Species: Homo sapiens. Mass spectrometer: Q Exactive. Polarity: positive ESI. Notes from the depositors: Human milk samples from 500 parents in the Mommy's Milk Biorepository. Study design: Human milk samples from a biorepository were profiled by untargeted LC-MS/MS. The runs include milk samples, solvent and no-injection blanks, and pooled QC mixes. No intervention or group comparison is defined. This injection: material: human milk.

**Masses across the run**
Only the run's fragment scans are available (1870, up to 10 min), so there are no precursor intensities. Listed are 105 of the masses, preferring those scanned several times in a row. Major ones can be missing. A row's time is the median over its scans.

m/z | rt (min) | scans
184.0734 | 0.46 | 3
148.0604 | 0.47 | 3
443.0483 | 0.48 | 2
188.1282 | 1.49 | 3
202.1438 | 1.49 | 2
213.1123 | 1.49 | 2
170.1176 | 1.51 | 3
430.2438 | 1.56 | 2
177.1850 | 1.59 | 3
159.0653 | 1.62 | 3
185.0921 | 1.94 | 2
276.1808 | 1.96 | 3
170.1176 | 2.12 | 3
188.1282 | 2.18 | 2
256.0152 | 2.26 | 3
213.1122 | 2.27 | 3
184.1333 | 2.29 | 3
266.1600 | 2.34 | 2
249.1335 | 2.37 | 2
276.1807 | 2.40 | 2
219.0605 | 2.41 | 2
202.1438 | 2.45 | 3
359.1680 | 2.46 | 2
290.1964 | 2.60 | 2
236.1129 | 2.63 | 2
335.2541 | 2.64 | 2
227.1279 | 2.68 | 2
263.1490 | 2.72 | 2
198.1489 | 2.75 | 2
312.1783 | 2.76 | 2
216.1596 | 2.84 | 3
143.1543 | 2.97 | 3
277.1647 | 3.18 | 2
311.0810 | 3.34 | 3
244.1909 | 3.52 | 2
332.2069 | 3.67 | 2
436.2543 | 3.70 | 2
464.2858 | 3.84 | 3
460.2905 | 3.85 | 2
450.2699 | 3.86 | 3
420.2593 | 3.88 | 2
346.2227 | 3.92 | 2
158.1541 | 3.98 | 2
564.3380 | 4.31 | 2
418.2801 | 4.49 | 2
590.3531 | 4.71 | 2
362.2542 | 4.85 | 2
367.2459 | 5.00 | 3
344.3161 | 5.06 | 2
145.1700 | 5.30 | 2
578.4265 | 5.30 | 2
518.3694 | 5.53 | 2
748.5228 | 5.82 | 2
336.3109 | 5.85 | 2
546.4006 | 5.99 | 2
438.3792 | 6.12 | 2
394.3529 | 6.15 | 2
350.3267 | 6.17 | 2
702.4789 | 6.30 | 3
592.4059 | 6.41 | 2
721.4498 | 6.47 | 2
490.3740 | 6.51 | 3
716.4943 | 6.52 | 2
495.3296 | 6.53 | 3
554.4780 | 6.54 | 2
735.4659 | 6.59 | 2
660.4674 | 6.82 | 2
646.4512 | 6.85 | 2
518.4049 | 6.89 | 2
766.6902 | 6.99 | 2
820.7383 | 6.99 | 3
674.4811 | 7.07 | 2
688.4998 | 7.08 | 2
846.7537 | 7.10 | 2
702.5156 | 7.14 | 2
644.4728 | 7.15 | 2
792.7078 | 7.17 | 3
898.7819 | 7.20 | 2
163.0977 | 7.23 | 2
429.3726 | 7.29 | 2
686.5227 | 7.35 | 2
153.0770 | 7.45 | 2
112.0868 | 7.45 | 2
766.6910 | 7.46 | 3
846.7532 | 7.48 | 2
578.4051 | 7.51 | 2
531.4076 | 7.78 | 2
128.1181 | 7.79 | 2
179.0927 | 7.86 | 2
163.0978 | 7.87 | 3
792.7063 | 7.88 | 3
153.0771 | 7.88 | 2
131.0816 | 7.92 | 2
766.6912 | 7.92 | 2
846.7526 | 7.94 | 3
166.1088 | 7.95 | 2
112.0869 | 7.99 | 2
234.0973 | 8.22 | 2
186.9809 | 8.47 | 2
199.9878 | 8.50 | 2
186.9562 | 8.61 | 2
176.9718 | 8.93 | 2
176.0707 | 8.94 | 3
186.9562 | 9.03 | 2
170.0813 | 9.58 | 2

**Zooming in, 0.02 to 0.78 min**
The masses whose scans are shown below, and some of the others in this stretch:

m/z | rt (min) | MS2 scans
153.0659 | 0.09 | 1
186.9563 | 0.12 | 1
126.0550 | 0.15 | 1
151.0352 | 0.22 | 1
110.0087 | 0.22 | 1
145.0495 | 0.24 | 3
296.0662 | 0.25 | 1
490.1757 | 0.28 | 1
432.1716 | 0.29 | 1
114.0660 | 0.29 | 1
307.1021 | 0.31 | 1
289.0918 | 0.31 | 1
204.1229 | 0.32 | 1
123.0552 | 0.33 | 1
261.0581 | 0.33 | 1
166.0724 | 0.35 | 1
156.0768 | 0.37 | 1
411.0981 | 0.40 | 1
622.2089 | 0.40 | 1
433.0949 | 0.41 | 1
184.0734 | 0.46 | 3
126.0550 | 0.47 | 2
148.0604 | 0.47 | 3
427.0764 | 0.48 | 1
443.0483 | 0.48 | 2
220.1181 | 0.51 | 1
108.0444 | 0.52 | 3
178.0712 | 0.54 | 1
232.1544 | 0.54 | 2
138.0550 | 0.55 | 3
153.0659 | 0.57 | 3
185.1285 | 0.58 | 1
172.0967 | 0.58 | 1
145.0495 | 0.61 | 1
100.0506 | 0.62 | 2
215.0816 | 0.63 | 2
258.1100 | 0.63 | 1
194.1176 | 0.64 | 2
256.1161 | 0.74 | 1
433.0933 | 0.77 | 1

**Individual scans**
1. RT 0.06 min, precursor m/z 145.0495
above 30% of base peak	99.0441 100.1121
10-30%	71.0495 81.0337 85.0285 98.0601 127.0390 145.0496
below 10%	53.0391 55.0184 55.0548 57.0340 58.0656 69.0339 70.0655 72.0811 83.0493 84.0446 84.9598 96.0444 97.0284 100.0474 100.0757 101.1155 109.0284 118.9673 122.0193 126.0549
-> Ion formula C6H9O4+; adduct and structure open. Confidence 1.00.
Annotated peaks: m/z 145.0496 precursor; m/z 127.0390 C6H7O3+ (H2O lost); m/z 99.0441 C5H7O2+ (CH2O2 lost); m/z 85.0285 C4H5O2+ (C2H4O2 lost); m/z 81.0337 C5H5O+ (CH2O2 + H2O lost); m/z 71.0495 C4H7O+ (C2H2O3 lost); m/z 69.0339 C4H5O+ (C2H4O3 lost); m/z 57.0340 C3H5O+ (C3H4O3 lost); m/z 53.0391 C4H5+ (C2H4O4 lost)

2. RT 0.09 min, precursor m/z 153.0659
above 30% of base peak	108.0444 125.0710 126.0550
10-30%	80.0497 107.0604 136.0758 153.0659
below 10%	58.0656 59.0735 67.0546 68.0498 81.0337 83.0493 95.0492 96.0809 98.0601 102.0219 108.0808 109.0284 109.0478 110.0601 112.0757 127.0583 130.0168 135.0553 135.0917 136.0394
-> C7H9N2O2+; most likely C7H8N2O2 as [M+H]+. No structure assigned. Confidence 0.85.
Annotated peaks: m/z 153.0659 precursor; m/z 126.0550 C6H8NO2+ (HCN lost); m/z 125.0710 C6H9N2O+ (CO lost); m/z 109.0284 C6H5O2+ (CH4N2 lost); m/z 108.0444 C6H6NO+ (CH3NO lost); m/z 107.0604 C6H7N2+ (CH2O2 lost); m/z 98.0601 C5H8NO+ (C2HNO lost); m/z 81.0337 C5H5O+ (C2H4N2O lost); m/z 80.0497 C5H6N+ (C2H3NO2 lost); m/z 68.0498 C4H6N+ (C3H3NO2 lost)

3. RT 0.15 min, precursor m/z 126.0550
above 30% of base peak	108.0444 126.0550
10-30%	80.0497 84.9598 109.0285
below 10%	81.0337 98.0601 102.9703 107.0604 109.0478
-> Ion formula C6H8NO2+; adduct and structure open. Confidence 1.00. Likely class: Phenols.
Annotated peaks: m/z 126.0550 precursor; m/z 109.0285 C6H5O2+ (NH3 lost); m/z 108.0444 C6H6NO+ (H2O lost); m/z 81.0337 C5H5O+ (CH3NO lost); m/z 80.0497 C5H6N+ (CH2O2 lost)

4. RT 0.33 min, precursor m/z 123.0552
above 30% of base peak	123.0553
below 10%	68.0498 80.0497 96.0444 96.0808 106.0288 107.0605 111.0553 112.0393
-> C6H7N2O+; most likely C6H6N2O as [M+H]+. No structure assigned. Confidence 0.95. Likely class: Pyridines and derivatives.
Annotated peaks: m/z 123.0553 precursor; m/z 106.0288 C6H4NO+ (NH3 lost); m/z 96.0444 C5H6NO+ (HCN lost); m/z 80.0497 C5H6N+ (HNCO lost); m/z 68.0498 C4H6N+ (C2HNO lost)
Chance of each structure for C6H6N2O [M+H]+: 38% Nicotinamide, NC(=O)c1cccnc1; 14% 2-methanimidoylpyridin-3-ol, N=Cc1ncccc1O; 8% 4H-pyrrolo[1,2-e][1,2,5]oxadiazine, C1=NOc2cccn2C1; 5% 2-(methylideneamino)pyridin-3-ol, C=Nc1ncccc1O; 5% 6-methanimidoylpyridin-3-ol, N=Cc1ccc(O)cn1; 30% none of these

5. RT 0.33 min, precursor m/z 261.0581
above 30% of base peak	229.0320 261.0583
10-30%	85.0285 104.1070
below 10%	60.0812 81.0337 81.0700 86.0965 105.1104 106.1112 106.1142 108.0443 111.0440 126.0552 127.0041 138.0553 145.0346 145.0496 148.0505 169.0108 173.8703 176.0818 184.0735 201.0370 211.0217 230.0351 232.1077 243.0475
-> C8H14NaO8+; most likely C8H14O8 as [M+Na]+. No structure assigned. Confidence 0.96.
Annotated peaks: m/z 261.0583 precursor; m/z 243.0475 C8H12NaO7+ (H2O lost); m/z 229.0320 C7H10NaO7+ (CH4O lost); m/z 201.0370 C6H10NaO6+ (C2H4O2 lost); m/z 169.0108 C5H6NaO5+ (C3H8O3 lost); m/z 145.0496 C6H9O4+; m/z 85.0285 C4H5O2+; m/z 81.0337 C5H5O+
Chance of each structure for C8H14O8 [M+Na]+: 7% mucic acid dimethyl ester, COC(=O)C(O)C(O)C(O)C(O)C(=O)OC; 4% COC1(C(=O)O)OC(CO)C(O)C(O)C1O; 89% none of these

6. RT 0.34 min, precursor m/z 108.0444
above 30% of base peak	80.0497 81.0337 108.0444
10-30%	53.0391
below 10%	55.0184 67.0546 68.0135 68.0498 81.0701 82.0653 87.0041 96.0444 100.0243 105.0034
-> Ion formula C6H6NO+; adduct and structure open. Confidence 0.99.
Annotated peaks: m/z 108.0444 precursor; m/z 81.0337 C5H5O+ (HCN lost); m/z 80.0497 C5H6N+ (CO lost); m/z 68.0135 C3H2NO+ (C3H4 lost); m/z 55.0184 C3H3O+ (C3H3N lost); m/z 53.0391 C4H5+ (C2HNO lost)

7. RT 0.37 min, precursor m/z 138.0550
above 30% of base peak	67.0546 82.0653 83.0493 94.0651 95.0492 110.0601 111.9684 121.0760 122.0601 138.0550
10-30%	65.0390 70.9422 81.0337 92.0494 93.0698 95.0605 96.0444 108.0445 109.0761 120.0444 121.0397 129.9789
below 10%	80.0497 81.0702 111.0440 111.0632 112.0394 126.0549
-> Ion formula C7H8NO2+; adduct and structure open. Confidence 0.99.
Annotated peaks: m/z 138.0550 precursor; m/z 120.0444 C7H6NO+ (H2O lost); m/z 112.0394 C5H6NO2+ (C2H2 lost); m/z 111.0440 C6H7O2+ (HCN lost); m/z 110.0601 C6H8NO+ (CO lost); m/z 108.0445 C6H6NO+ (CH2O lost); m/z 96.0444 C5H6NO+ (C2H2O lost); m/z 95.0492 C6H7O+ (HNCO lost); m/z 94.0651 C6H8N+ (CO2 lost); m/z 92.0494 C6H6N+ (CH2O2 lost); m/z 83.0493 C5H7O+ (C2HNO lost); m/z 82.0653 C5H8N+ (C2O2 lost); m/z 81.0337 C5H5O+ (C2H3NO lost); m/z 80.0497 C5H6N+ (C2H2O2 lost); m/z 67.0546 C5H7+ (C2HNO2 lost); m/z 65.0390 C5H5+ (C2H3NO2 lost)

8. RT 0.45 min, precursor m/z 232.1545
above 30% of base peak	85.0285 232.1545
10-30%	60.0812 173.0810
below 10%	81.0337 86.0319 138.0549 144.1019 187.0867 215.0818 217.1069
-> [M+H]+ of CAR 4:0, C11H21NO4; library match, given at the level the spectrum supports. Class: acylcarnitine.
Annotated peaks: m/z 232.1545 precursor; m/z 173.0810 C8H13O4+ (C3H9N lost); m/z 144.1019 C7H14NO2+ (C4H8O2 lost); m/z 85.0285 C4H5O2+; m/z 60.0812 C3H10N+

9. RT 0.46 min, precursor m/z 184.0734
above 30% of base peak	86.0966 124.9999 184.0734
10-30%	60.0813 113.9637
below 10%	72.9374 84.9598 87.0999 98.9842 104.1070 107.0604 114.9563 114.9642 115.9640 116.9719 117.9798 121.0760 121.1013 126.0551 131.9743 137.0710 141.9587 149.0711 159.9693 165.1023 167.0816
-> Ion formula C5H15NO4P+; adduct and structure open. Confidence 1.00.
Annotated peaks: m/z 184.0734 precursor; m/z 124.9999 C2H6O4P+ (C3H9N lost); m/z 86.0966 C5H12N+ (H3PO4 lost); m/z 60.0813 C3H10N+

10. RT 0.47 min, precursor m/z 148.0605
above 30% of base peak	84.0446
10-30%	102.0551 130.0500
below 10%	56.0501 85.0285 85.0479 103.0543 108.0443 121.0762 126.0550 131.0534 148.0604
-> C5H9NO4, seen as [M+H]+. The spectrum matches glutamic acid, NC(CCC(=O)O)C(=O)O (MSI level 2). Compound class: Organic acids and derivatives / Carboxylic acids and derivatives.
Annotated peaks: m/z 148.0604 precursor; m/z 130.0500 C5H8NO3+ (H2O lost); m/z 102.0551 C4H8NO2+ (CH2O2 lost); m/z 85.0285 C4H5O2+ (CH5NO2 lost); m/z 84.0446 C4H6NO+ (CH2O2 + H2O lost); m/z 56.0501 C3H6N+ (C2H4O4 lost)

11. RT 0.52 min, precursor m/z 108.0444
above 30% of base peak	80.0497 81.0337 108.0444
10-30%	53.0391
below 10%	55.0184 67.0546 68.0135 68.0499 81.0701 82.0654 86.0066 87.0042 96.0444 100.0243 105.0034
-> Ion formula C6H6NO+; adduct and structure open. Confidence 0.99.
Annotated peaks: m/z 108.0444 precursor; m/z 81.0337 C5H5O+ (HCN lost); m/z 80.0497 C5H6N+ (CO lost); m/z 68.0135 C3H2NO+ (C3H4 lost); m/z 55.0184 C3H3O+ (C3H3N lost); m/z 53.0391 C4H5+ (C2HNO lost)

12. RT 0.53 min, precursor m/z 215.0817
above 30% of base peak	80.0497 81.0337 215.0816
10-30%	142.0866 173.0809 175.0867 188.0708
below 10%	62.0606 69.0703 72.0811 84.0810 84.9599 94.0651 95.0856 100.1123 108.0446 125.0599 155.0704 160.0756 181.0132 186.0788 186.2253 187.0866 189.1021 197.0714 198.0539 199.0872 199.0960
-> Ion formula C12H11N2O2+; adduct and structure open. Confidence 0.98.
Annotated peaks: m/z 215.0816 precursor; m/z 197.0714 C12H9N2O+ (H2O lost); m/z 188.0708 C11H10NO2+ (HCN lost); m/z 187.0866 C11H11N2O+ (CO lost); m/z 108.0446 C6H6NO+; m/z 94.0651 C6H8N+; m/z 81.0337 C5H5O+; m/z 80.0497 C5H6N+

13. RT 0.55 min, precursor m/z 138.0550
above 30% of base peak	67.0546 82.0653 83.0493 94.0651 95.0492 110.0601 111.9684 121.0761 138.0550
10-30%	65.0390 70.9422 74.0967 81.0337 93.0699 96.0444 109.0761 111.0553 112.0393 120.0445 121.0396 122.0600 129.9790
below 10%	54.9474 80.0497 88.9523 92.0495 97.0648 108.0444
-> Ion formula C7H8NO2+; adduct and structure open. Confidence 0.99.
Annotated peaks: m/z 138.0550 precursor; m/z 120.0445 C7H6NO+ (H2O lost); m/z 112.0393 C5H6NO2+ (C2H2 lost); m/z 110.0601 C6H8NO+ (CO lost); m/z 108.0444 C6H6NO+ (CH2O lost); m/z 96.0444 C5H6NO+ (C2H2O lost); m/z 95.0492 C6H7O+ (HNCO lost); m/z 94.0651 C6H8N+ (CO2 lost); m/z 92.0495 C6H6N+ (CH2O2 lost); m/z 83.0493 C5H7O+ (C2HNO lost); m/z 82.0653 C5H8N+ (C2O2 lost); m/z 81.0337 C5H5O+ (C2H3NO lost); m/z 80.0497 C5H6N+ (C2H2O2 lost); m/z 67.0546 C5H7+ (C2HNO2 lost); m/z 65.0390 C5H5+ (C2H3NO2 lost)

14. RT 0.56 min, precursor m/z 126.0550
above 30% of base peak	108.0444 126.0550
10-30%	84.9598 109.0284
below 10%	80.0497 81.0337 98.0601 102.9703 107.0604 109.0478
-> Ion formula C6H8NO2+; adduct and structure open. Confidence 1.00. Likely class: Phenols.
Annotated peaks: m/z 126.0550 precursor; m/z 109.0284 C6H5O2+ (NH3 lost); m/z 108.0444 C6H6NO+ (H2O lost); m/z 81.0337 C5H5O+ (CH3NO lost); m/z 80.0497 C5H6N+ (CH2O2 lost)

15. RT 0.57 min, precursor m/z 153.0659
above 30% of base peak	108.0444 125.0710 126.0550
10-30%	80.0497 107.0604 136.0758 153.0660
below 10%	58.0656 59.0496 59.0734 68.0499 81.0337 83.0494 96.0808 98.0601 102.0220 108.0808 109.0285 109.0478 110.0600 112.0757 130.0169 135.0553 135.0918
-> C7H9N2O2+; most likely C7H8N2O2 as [M+H]+. No structure assigned. Confidence 0.85.
Annotated peaks: m/z 153.0660 precursor; m/z 135.0553 C7H7N2O+ (H2O lost); m/z 126.0550 C6H8NO2+ (HCN lost); m/z 125.0710 C6H9N2O+ (CO lost); m/z 109.0285 C6H5O2+ (CH4N2 lost); m/z 108.0444 C6H6NO+ (CH3NO lost); m/z 107.0604 C6H7N2+ (CH2O2 lost); m/z 98.0601 C5H8NO+ (C2HNO lost); m/z 81.0337 C5H5O+ (C2H4N2O lost); m/z 80.0497 C5H6N+ (C2H3NO2 lost); m/z 68.0499 C4H6N+ (C3H3NO2 lost)

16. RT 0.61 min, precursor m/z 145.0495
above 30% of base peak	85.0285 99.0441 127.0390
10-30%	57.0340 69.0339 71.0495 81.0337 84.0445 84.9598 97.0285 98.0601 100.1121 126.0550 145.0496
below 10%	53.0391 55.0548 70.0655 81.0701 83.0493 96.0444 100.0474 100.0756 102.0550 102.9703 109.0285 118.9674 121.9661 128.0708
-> Ion formula C6H9O4+; adduct and structure open. Confidence 1.00.
Annotated peaks: m/z 145.0496 precursor; m/z 127.0390 C6H7O3+ (H2O lost); m/z 109.0285 C6H5O2+ (2 H2O lost); m/z 99.0441 C5H7O2+ (CH2O2 lost); m/z 97.0285 C5H5O2+ (CH4O2 lost); m/z 85.0285 C4H5O2+ (C2H4O2 lost); m/z 83.0493 C5H7O+ (CH2O3 lost); m/z 81.0337 C5H5O+ (CH2O2 + H2O lost); m/z 71.0495 C4H7O+ (C2H2O3 lost); m/z 69.0339 C4H5O+ (C2H4O3 lost); m/z 57.0340 C3H5O+ (C3H4O3 lost); m/z 55.0548 C4H7+ (C2H2O4 lost); m/z 53.0391 C4H5+ (C2H4O4 lost)

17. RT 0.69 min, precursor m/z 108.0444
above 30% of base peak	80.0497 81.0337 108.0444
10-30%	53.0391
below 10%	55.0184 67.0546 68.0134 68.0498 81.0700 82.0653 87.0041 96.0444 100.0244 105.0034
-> Ion formula C6H6NO+; adduct and structure open. Confidence 0.99.
Annotated peaks: m/z 108.0444 precursor; m/z 81.0337 C5H5O+ (HCN lost); m/z 80.0497 C5H6N+ (CO lost); m/z 68.0134 C3H2NO+ (C3H4 lost); m/z 55.0184 C3H3O+ (C3H3N lost); m/z 53.0391 C4H5+ (C2HNO lost)

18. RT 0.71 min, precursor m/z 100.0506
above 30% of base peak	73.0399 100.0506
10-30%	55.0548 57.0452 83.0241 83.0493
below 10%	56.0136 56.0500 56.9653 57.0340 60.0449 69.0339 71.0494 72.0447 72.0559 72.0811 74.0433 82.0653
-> C3H6N3O+; most likely C3H5N3O as [M+H]+. No structure assigned. Confidence 0.98.
Annotated peaks: m/z 100.0506 precursor; m/z 83.0241 C3H3N2O+ (NH3 lost); m/z 73.0399 C2H5N2O+ (HCN lost); m/z 57.0452 C2H5N2+ (HNCO lost)
Chance of each structure for C3H5N3O [M+H]+: 13% cyanomethylurea, N#CCNC(N)=O; 7% 5-amino-1H-imidazol-4-ol, Nc1[nH]cnc1O; 6% N=C1OC(=N)C1N (in silico); 5% 4-amino-1,3-dihydroimidazol-2-one, Nc1c[nH]c(=O)[nH]1; 5% 2,5-dihydro-1H-1,3,5-triazin-6-one, O=C1NC=NCN1; 64% none of these

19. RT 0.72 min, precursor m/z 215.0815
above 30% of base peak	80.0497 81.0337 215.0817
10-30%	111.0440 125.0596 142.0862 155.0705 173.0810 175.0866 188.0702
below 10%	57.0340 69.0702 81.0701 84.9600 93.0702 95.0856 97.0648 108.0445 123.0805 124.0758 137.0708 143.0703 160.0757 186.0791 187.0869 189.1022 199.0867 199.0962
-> Ion formula C12H11N2O2+; adduct and structure open. Confidence 0.98.
Annotated peaks: m/z 215.0817 precursor; m/z 188.0702 C11H10NO2+ (HCN lost); m/z 187.0869 C11H11N2O+ (CO lost); m/z 160.0757 C10H10NO+ (C2HNO lost); m/z 111.0440 C6H7O2+; m/z 108.0445 C6H6NO+; m/z 81.0337 C5H5O+; m/z 80.0497 C5H6N+; m/z 57.0340 C3H5O+

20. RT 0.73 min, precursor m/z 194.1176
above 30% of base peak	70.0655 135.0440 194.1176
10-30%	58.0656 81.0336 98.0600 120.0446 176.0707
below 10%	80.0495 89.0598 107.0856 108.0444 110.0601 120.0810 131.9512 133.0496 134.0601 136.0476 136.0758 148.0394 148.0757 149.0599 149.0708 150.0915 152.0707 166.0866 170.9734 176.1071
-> C11H16NO2+; most likely C11H15NO2 as [M+H]+. No structure assigned. Confidence 0.85.
Annotated peaks: m/z 194.1176 precursor; m/z 176.1071 C11H14NO+ (H2O lost); m/z 166.0866 C9H12NO2+ (C2H4 lost); m/z 152.0707 C8H10NO2+ (C3H6 lost); m/z 150.0915 C9H12NO+ (C2H4O lost); m/z 149.0599 C9H9O2+ (C2H7N lost); m/z 148.0757 C9H10NO+ (C2H6O lost); m/z 136.0758 C8H10NO+ (C3H6O lost); m/z 135.0440 C8H7O2+ (C3H9N lost); m/z 134.0601 C8H8NO+ (C3H8O lost); m/z 120.0810 C8H10N+ (C3H6O2 lost); m/z 120.0446 C7H6NO+ (C4H10O lost); m/z 110.0601 C6H8NO+ (C5H8O lost); m/z 108.0444 C6H6NO+ (C5H10O lost); m/z 107.0856 C8H11+ (C3H5NO2 lost); m/z 98.0600 C5H8NO+ (C6H8O lost); m/z 81.0336 C5H5O+; m/z 80.0495 C5H6N+; m/z 70.0655 C4H8N+; m/z 58.0656 C3H8N+
Chance of each structure for C11H15NO2 [M+H]+: 16% 3,4-Methylenedioxy-N-methylamphetamine (MDMA), CNC(C)Cc1ccc2c(c1)OCO2; 5% 1,3-Benzodioxolylbutanamine, CCC(N)Cc1ccc2c(c1)OCO2; 79% none of these

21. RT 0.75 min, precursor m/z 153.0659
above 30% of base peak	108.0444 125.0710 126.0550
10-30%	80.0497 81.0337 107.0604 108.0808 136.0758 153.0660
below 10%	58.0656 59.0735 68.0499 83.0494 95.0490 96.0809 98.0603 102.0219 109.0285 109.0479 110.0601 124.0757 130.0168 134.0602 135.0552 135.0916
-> C7H9N2O2+; most likely C7H8N2O2 as [M+H]+. No structure assigned. Confidence 0.85.
Annotated peaks: m/z 153.0660 precursor; m/z 135.0552 C7H7N2O+ (H2O lost); m/z 126.0550 C6H8NO2+ (HCN lost); m/z 125.0710 C6H9N2O+ (CO lost); m/z 109.0285 C6H5O2+ (CH4N2 lost); m/z 108.0444 C6H6NO+ (CH3NO lost); m/z 107.0604 C6H7N2+ (CH2O2 lost); m/z 98.0603 C5H8NO+ (C2HNO lost); m/z 81.0337 C5H5O+ (C2H4N2O lost); m/z 80.0497 C5H6N+ (C2H3NO2 lost); m/z 68.0499 C4H6N+ (C3H3NO2 lost)

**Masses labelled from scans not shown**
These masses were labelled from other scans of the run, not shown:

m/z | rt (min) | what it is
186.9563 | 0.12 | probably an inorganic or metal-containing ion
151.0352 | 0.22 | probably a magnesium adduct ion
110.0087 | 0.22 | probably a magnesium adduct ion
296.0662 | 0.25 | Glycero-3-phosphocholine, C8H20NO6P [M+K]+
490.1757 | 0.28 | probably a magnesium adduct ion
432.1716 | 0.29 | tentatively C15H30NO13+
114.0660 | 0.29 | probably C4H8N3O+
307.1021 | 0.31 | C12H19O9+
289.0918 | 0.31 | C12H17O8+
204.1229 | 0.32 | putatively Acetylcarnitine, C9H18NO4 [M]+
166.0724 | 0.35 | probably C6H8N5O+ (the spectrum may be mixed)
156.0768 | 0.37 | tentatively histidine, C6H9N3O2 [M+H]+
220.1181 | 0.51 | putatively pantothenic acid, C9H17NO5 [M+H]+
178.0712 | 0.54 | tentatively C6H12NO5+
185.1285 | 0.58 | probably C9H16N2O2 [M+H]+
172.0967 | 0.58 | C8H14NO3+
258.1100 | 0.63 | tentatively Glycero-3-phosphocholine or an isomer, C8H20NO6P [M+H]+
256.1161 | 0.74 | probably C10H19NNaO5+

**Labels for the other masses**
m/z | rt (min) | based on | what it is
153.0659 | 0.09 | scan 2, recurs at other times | probably C7H8N2O2 [M+H]+ (perhaps background, or a peak's tail)
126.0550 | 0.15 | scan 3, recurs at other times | C6H8NO2+ (perhaps background, or a peak's tail)
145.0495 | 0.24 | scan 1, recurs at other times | C6H9O4+ (perhaps background, or a peak's tail)
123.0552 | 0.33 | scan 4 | probably C6H6N2O [M+H]+
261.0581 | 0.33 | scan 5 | probably C8H14O8 [M+Na]+
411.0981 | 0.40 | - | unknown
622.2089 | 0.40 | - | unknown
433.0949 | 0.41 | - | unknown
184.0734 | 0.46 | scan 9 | C5H15NO4P+
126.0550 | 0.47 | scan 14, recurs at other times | C6H8NO2+ (perhaps background, or a peak's tail)
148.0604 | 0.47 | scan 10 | putatively glutamic acid, C5H9NO4 [M+H]+
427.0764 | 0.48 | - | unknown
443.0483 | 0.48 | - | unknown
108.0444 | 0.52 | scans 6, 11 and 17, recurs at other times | C6H6NO+ (perhaps background, or a peak's tail)
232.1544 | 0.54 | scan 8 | putatively CAR 4:0, C11H21NO4 [M+H]+
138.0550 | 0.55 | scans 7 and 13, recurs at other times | C7H8NO2+ (perhaps background, or a peak's tail)
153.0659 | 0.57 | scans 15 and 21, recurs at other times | probably C7H8N2O2 [M+H]+ (perhaps background, or a peak's tail)
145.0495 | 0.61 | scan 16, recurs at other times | C6H9O4+ (perhaps background, or a peak's tail)
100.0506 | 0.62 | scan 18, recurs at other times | probably C3H5N3O [M+H]+ (perhaps background, or a peak's tail)
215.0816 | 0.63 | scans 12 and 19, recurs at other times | C12H11N2O2+ (perhaps background, or a peak's tail)
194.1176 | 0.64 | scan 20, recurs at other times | probably C11H15NO2 [M+H]+ (perhaps background, or a peak's tail)
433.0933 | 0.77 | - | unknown